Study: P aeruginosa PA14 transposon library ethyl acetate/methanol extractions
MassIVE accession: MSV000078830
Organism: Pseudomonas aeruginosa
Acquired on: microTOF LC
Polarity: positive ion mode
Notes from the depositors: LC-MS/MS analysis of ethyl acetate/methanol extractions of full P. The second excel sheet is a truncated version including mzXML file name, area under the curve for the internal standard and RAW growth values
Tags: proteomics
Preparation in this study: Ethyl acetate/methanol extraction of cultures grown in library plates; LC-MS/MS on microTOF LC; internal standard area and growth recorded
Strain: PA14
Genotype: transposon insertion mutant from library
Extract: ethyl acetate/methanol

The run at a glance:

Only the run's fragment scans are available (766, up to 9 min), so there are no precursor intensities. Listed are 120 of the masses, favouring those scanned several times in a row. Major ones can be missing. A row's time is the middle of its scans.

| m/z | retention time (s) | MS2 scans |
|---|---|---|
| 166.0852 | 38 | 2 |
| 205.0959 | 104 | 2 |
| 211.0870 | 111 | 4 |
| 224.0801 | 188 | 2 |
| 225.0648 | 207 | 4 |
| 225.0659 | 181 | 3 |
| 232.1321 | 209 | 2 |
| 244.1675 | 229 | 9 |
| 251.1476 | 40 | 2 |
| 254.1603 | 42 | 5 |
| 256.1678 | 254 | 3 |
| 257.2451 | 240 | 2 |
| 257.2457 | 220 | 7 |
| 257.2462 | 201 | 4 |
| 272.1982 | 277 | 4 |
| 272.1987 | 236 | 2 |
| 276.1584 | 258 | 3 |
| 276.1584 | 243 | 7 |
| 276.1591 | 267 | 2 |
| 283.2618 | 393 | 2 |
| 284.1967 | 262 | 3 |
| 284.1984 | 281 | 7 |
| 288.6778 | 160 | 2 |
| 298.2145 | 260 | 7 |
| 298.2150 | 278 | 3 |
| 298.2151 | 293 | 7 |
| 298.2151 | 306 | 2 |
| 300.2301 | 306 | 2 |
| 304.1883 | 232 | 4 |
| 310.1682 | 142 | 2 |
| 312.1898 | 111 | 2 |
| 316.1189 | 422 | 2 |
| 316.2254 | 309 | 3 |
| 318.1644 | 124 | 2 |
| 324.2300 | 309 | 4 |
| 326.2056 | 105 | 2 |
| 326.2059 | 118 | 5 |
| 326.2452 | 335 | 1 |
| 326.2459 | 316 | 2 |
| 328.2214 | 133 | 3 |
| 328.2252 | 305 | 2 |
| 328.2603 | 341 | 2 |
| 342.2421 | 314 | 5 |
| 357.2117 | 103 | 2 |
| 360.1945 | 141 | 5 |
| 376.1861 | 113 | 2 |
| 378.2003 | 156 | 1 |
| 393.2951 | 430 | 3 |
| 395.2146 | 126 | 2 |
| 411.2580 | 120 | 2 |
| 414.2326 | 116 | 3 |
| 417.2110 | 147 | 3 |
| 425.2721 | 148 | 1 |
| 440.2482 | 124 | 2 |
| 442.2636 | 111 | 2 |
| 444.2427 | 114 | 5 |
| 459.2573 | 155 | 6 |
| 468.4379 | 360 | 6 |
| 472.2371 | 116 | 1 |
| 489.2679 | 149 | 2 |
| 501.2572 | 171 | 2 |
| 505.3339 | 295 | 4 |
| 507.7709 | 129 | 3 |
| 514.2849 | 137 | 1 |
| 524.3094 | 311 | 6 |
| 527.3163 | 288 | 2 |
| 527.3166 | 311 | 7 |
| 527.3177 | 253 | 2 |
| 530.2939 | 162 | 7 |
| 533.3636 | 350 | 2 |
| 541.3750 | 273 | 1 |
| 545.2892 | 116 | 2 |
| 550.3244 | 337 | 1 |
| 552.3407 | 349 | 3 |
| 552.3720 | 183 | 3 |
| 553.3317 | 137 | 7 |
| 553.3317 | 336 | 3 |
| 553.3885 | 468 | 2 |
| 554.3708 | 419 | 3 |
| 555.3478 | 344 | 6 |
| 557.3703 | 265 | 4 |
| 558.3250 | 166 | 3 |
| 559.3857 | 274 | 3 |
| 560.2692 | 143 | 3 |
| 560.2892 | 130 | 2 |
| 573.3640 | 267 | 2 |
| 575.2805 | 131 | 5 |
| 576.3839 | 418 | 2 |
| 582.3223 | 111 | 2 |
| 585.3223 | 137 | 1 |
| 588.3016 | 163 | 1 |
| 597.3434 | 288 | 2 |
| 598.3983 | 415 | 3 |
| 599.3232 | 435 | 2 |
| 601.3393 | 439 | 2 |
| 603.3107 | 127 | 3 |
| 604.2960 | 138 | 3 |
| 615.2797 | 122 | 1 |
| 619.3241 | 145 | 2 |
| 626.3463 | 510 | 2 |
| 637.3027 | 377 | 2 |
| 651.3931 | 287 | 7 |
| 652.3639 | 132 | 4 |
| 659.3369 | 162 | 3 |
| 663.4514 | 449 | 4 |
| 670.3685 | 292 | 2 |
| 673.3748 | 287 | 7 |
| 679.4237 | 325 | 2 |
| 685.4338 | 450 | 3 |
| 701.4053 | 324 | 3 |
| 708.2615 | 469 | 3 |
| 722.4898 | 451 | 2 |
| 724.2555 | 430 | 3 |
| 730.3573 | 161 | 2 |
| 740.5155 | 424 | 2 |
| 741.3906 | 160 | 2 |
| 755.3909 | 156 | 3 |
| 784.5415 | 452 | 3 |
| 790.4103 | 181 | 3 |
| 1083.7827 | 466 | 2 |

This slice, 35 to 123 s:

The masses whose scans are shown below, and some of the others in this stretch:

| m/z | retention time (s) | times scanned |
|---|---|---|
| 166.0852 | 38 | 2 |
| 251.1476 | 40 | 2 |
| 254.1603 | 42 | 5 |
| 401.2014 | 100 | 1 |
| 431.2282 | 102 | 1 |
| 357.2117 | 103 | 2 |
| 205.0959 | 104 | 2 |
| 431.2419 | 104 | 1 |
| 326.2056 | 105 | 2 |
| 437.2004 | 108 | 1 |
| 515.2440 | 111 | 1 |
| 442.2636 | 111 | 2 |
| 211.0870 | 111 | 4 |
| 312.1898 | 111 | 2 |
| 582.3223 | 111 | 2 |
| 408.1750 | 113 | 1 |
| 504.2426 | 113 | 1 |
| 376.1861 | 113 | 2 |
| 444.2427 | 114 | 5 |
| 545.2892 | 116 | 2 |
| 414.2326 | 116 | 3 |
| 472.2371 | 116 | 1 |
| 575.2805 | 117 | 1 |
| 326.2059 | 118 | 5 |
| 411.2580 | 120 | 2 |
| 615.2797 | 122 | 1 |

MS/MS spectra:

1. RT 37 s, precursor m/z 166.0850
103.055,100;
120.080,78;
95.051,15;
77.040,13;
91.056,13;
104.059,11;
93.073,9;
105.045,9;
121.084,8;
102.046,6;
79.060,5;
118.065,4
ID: C9H12NO2+; most likely C9H11NO2 as [M+H]+. No structure assigned.
Annotated peaks: 77.040 = C6H5+ (loss of C3H7NO2); 103.055 = C8H7+ (loss of CH5NO2); 118.065 = C8H8N+ (loss of CH4O2); 120.080 = C8H10N+ (loss of CH2O2)
Candidates for C9H11NO2 [M+H]+, with the chance of each: Phenylalanine, NC(Cc1ccccc1)C(=O)O: 29%; other: 71%

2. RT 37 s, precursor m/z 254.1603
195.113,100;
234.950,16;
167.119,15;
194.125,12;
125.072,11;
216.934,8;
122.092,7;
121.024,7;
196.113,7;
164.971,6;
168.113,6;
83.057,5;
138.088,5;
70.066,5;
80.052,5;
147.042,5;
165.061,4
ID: Ion formula probably C11H20N5O2+. A better scan would help confirm this.
Annotated peaks: 70.066 = C4H8N+ (loss of C7H12N4O2); 122.092 = C3H12N3O2+ (loss of C8H8N2); 125.072 = C6H9N2O+ (loss of C5H11N3O); 167.119 = C9H15N2O+ (loss of C2H5N3O); 168.113 = C8H14N3O+ (loss of C3H6N2O); 195.113 = C10H15N2O2+ (loss of CH5N3)
Candidates for C11H19N5O2 [M+H]+, with the chance of each: Verpacamide A, NC(N)=NCCCC1NC(=O)C2CCCN2C1=O: 24%; other: 76%

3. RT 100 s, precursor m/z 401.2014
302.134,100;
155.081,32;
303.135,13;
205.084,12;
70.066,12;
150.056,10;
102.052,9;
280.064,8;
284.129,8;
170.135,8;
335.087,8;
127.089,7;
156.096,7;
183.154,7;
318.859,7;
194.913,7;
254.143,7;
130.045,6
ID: C17H29N4O7+; most likely C17H28N4O7 as [M+H]+. No structure assigned. Likely class: Polypeptides. A better scan would help confirm this.
Annotated peaks: 70.066 = C4H8N+; 150.056 = C8H8NO2+; 155.081 = C7H11N2O2+; 302.134 = C12H20N3O6+ (loss of C5H9NO)
Candidates for C17H28N4O7 [M+H]+, with the chance of each: CC(C)C(N)C(=O)N1CCCC1C(=O)NCC(=O)NC(CCC(=O)O)C(=O)O (in silico): 16%; other: 84%

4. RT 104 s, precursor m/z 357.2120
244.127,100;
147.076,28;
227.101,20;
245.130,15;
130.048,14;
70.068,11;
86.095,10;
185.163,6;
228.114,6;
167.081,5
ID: Tentatively Ile-Pro-Gln, CCC(C)C(N)C(=O)N1CCCC1C(=O)NC(CCC(N)=O)C(=O)O or a related isomer (C16H28N4O5, [M+H]+).
Annotated peaks: 86.095 = C5H12N+; 147.076 = C5H11N2O3+; 167.081 = C8H11N2O2+ (loss of C8H18N2O3); 185.163 = C10H21N2O+ (loss of C6H8N2O4); 227.101 = C10H15N2O4+ (loss of C6H14N2O); 228.114 = C13H14N3O+; 244.127 = C10H18N3O4+ (loss of C6H11NO)
Candidates for C16H28N4O5 [M+H]+, with the chance of each: Ile-Pro-Gln, CCC(C)C(N)C(=O)N1CCCC1C(=O)NC(CCC(N)=O)C(=O)O: 38%; Leu-Pro-Gln, CC(C)CC(N)C(=O)N1CCCC1C(=O)NC(CCC(N)=O)C(=O)O: 20%; other: 42%

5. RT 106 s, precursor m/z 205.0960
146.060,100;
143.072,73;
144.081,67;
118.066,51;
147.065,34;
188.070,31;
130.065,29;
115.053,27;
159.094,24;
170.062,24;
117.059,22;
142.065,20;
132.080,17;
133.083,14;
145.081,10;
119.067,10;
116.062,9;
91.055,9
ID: Likely Tryptophan, NC(Cc1c[nH]c2ccccc12)C(=O)O (C11H12N2O2, [M+H]+). Likely class: Indoles and derivatives.
Annotated peaks: 91.055 = C7H7+ (loss of C4H6N2O2); 115.053 = C9H7+ (loss of C2H6N2O2); 118.066 = C8H8N+ (piece *c1c[nH]c2ccccc12); 130.065 = C9H8N+ indolylmethyl (quinolinium); 132.080 = C9H10N+ (piece *Cc1c[nH]c2ccccc12); 142.065 = C10H8N+ (loss of CH5NO2); 144.081 = C10H10N+ (loss of CH3NO2); 146.060 = C9H8NO+ (loss of C2H5NO); 170.062 = C11H8NO+ (loss of H2O + NH3); 188.070 = C11H10NO2+ (loss of NH3)
Candidates for C11H12N2O2 [M+H]+, with the chance of each: Tryptophan, NC(Cc1c[nH]c2ccccc12)C(=O)O: 71%; other: 29%

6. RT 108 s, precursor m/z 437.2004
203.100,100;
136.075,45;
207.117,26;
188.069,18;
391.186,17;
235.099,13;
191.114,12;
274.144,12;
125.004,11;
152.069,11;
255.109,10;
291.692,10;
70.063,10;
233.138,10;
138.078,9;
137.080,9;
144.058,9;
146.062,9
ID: C20H29N4O7+; most likely C20H28N4O7 as [M+H]+. No structure assigned. A better scan would help confirm this.
Annotated peaks: 70.063 = C4H8N+; 136.075 = C8H10NO+; 146.062 = C9H8NO+; 191.114 = C6H15N4O3+; 207.117 = C16H15+; 255.109 = C10H15N4O4+ (loss of C10H14O3); 274.144 = C16H20NO3+ (loss of C4H9N3O4)
Candidates for C20H28N4O7 [M+H]+, with the chance of each: CC(NC(=O)C(N)Cc1ccc(O)cc1)C(=O)N1CCCC1C(=O)NC(CO)C(=O)O (in silico): 7%; CC(N)C(=O)NC(Cc1ccc(O)cc1)C(=O)N1CCCC1C(=O)NC(CO)C(=O)O (in silico): 5%; other: 88%

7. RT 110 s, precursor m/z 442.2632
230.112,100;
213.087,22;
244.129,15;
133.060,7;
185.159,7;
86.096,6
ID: C20H36N5O6+; most likely C20H35N5O6 as [M+H]+. No structure assigned.
Annotated peaks: 86.096 = C5H12N+; 133.060 = C4H9N2O3+; 213.087 = C9H13N2O4+; 244.129 = C10H18N3O4+ (loss of C10H18N2O2)
Candidates for C20H35N5O6 [M+H]+, with the chance of each: CCC(C)C(N)C(=O)NC(C(=O)N1CCCC1C(=O)NC(CC(N)=O)C(=O)O)C(C)C (in silico): 10%; CC(C)CC(N)C(=O)NC(C(=O)N1CCCC1C(=O)NC(CC(N)=O)C(=O)O)C(C)C (in silico): 5%; other: 85%

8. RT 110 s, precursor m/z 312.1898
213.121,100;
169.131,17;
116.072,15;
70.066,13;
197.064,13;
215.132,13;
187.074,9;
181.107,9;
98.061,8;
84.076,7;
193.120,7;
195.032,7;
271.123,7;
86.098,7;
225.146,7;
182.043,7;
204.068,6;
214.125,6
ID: Tentatively Val-pro-pro, CC(C)C(N)C(=O)N1CCCC1C(=O)N1CCCC1C(=O)O or a related isomer (C15H25N3O4, [M+H]+).
Annotated peaks: 70.066 = C4H8N+; 86.098 = C5H12N+; 98.061 = C5H8NO+; 116.072 = C5H10NO2+ (loss of C10H16N2O2); 182.043 = C8H8NO4+ (loss of C7H18N2); 187.074 = C12H11O2+; 193.120 = C7H17N2O4+ (loss of C8H9N); 213.121 = C10H17N2O3+ (loss of C5H9NO); 225.146 = C13H21O3+ (loss of C2H5N3O)

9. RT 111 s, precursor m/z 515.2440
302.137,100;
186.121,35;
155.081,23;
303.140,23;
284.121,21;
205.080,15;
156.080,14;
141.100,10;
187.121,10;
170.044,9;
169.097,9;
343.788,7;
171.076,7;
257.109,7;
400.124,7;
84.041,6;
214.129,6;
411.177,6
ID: C21H35N6O9+; most likely C21H34N6O9 as [M+H]+. No structure assigned. Likely class: Carboxylic acids and derivatives. A better scan would help confirm this.
Annotated peaks: 155.081 = C7H11N2O2+; 156.080 = C11H10N+; 169.097 = C8H13N2O2+; 170.044 = C7H8NO4+; 171.076 = C7H11N2O3+; 214.129 = C8H16N5O2+
Candidates for C21H34N6O9 [M+H]+, with the chance of each: CC(C)C(NC(=O)C(N)CC(N)=O)C(=O)N1CCCC1C(=O)NCC(=O)NC(CCC(=O)O)C(=O)O (in silico): 17%; other: 83%

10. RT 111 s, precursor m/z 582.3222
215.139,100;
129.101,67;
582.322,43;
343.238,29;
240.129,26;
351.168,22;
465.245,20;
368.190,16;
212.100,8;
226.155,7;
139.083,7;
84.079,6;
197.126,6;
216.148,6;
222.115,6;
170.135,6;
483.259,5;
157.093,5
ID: C26H44N7O8+; most likely C26H43N7O8 as [M+H]+. No structure assigned.
Annotated peaks: 84.079 = C5H10N+; 129.101 = C6H13N2O+; 215.139 = C10H19N2O3+; 216.148 = C13H18N3+; 226.155 = C11H20N3O2+; 240.129 = C6H18N5O5+; 343.238 = C21H31N2O2+; 351.168 = C16H23N4O5+; 483.259 = C21H35N6O7+ (loss of C5H9NO); 582.322 = precursor

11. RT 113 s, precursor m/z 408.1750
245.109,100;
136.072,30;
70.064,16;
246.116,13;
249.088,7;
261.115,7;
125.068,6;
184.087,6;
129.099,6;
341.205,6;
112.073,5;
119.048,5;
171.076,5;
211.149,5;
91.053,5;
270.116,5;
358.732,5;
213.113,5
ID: Tentatively Tyr-Pro-Glu, NC(Cc1ccc(O)cc1)C(=O)N1CCCC1C(=O)NC(CCC(=O)O)C(=O)O or a related isomer (C19H25N3O7, [M+H]+).
Annotated peaks: 70.064 = C4H8N+; 91.053 = C7H7+; 136.072 = C3H10N3O3+; 171.076 = C7H11N2O3+; 184.087 = C11H10N3+; 211.149 = C16H19+ (loss of C3H7N3O7); 213.113 = C11H17O4+ (loss of C8H9N3O3); 245.109 = C17H13N2+; 249.088 = C12H13N2O4+ (loss of C7H13NO3)

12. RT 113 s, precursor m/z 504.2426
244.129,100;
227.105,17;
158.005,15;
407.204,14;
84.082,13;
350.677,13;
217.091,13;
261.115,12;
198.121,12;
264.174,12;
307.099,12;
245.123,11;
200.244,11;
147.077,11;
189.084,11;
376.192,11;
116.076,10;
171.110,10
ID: C24H34N5O7+; most likely C24H33N5O7 as [M+H]+. No structure assigned. A better scan would help confirm this.
Annotated peaks: 84.082 = C5H10N+; 147.077 = C5H11N2O3+; 217.091 = C7H13N4O4+; 244.129 = C10H18N3O4+; 245.123 = C9H17N4O4+; 264.174 = C19H22N+
Candidates for C24H33N5O7 [M+H]+, with the chance of each: NC(=O)CCC(NC(=O)C1CCCN1C(=O)C(Cc1ccc(O)cc1)NC(=O)C1CCCN1)C(=O)O (in silico): 18%; other: 82%

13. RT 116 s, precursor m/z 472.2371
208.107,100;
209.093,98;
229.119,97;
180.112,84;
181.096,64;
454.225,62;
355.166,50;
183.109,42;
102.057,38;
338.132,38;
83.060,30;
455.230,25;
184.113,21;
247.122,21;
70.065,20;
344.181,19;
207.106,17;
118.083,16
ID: Ion formula probably C20H34N5O8+. A better scan would help confirm this.
Annotated peaks: 70.065 = C4H8N+; 83.060 = C4H7N2+; 180.112 = C9H14N3O+; 181.096 = C9H13N2O2+; 183.109 = C4H15N4O4+; 208.107 = C10H14N3O2+; 209.093 = C10H13N2O3+; 229.119 = C10H17N2O4+; 247.122 = C17H15N2+; 454.225 = C20H32N5O7+ (loss of H2O)

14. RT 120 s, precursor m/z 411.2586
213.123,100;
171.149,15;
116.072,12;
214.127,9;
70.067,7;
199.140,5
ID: C20H35N4O5+; most likely C20H34N4O5 as [M+H]+. No structure assigned. A better scan would help confirm this.
Annotated peaks: 116.072 = C5H10NO2+; 171.149 = C9H19N2O+; 213.123 = C10H17N2O3+ (loss of C10H18N2O2)
Candidates for C20H34N4O5 [M+H]+, with the chance of each: CC(C)C(N)C(=O)NC(C(=O)N1CCCC1C(=O)N1CCCC1C(=O)O)C(C)C: 49%; other: 51%

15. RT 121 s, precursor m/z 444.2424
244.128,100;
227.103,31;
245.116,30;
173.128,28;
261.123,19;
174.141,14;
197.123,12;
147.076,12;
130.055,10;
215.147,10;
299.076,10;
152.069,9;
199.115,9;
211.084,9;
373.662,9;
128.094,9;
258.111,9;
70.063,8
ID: C19H34N5O7+; most likely C19H33N5O7 as [M+H]+. No structure assigned. A better scan would help confirm this.
Annotated peaks: 70.063 = C4H8N+; 147.076 = C5H11N2O3+; 173.128 = C8H17N2O2+; 197.123 = C5H17N4O4+; 227.103 = C10H15N2O4+; 258.111 = C10H16N3O5+ (loss of C9H18N2O2)
Candidates for C19H33N5O7 [M+H]+, with the chance of each: CC(C)C(NC(=O)C(N)C(C)O)C(=O)N1CCCC1C(=O)NC(CCC(N)=O)C(=O)O (in silico): 6%; CCC(C)C(NC(=O)C(N)CO)C(=O)N1CCCC1C(=O)NC(CCC(N)=O)C(=O)O (in silico): 4%; other: 90%

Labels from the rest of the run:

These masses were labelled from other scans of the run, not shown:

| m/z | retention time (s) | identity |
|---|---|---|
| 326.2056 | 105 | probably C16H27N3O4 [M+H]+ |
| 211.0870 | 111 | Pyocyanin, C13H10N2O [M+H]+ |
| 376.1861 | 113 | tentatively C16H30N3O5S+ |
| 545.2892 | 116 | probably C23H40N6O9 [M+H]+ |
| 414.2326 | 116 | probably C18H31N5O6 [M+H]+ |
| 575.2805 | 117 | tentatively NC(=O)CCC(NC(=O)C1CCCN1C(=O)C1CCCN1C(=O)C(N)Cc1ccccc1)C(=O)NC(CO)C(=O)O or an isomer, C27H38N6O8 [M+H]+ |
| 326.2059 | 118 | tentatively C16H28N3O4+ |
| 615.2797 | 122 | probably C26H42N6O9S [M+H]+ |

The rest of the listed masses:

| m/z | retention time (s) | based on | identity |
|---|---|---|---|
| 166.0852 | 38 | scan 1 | probably C9H11NO2 [M+H]+ |
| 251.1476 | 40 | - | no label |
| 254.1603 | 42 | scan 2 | tentatively C11H20N5O2+ |
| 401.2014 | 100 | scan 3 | probably C17H28N4O7 [M+H]+ |
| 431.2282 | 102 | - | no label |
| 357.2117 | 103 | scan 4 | tentatively Ile-Pro-Gln or an isomer, C16H28N4O5 [M+H]+ |
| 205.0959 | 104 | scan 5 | likely Tryptophan, C11H12N2O2 [M+H]+ |
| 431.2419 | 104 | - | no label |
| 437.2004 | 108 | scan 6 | probably C20H28N4O7 [M+H]+ |
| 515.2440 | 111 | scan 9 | probably C21H34N6O9 [M+H]+ |
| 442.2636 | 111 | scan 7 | probably C20H35N5O6 [M+H]+ |
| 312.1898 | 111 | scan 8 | tentatively Val-pro-pro or an isomer, C15H25N3O4 [M+H]+ |
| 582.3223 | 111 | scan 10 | probably C26H43N7O8 [M+H]+ |
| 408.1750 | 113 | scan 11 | tentatively Tyr-Pro-Glu or an isomer, C19H25N3O7 [M+H]+ |
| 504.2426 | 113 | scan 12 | probably C24H33N5O7 [M+H]+ |
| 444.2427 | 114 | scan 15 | probably C19H33N5O7 [M+H]+ |
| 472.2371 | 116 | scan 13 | tentatively C20H34N5O8+ |
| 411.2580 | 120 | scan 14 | probably C20H34N4O5 [M+H]+ |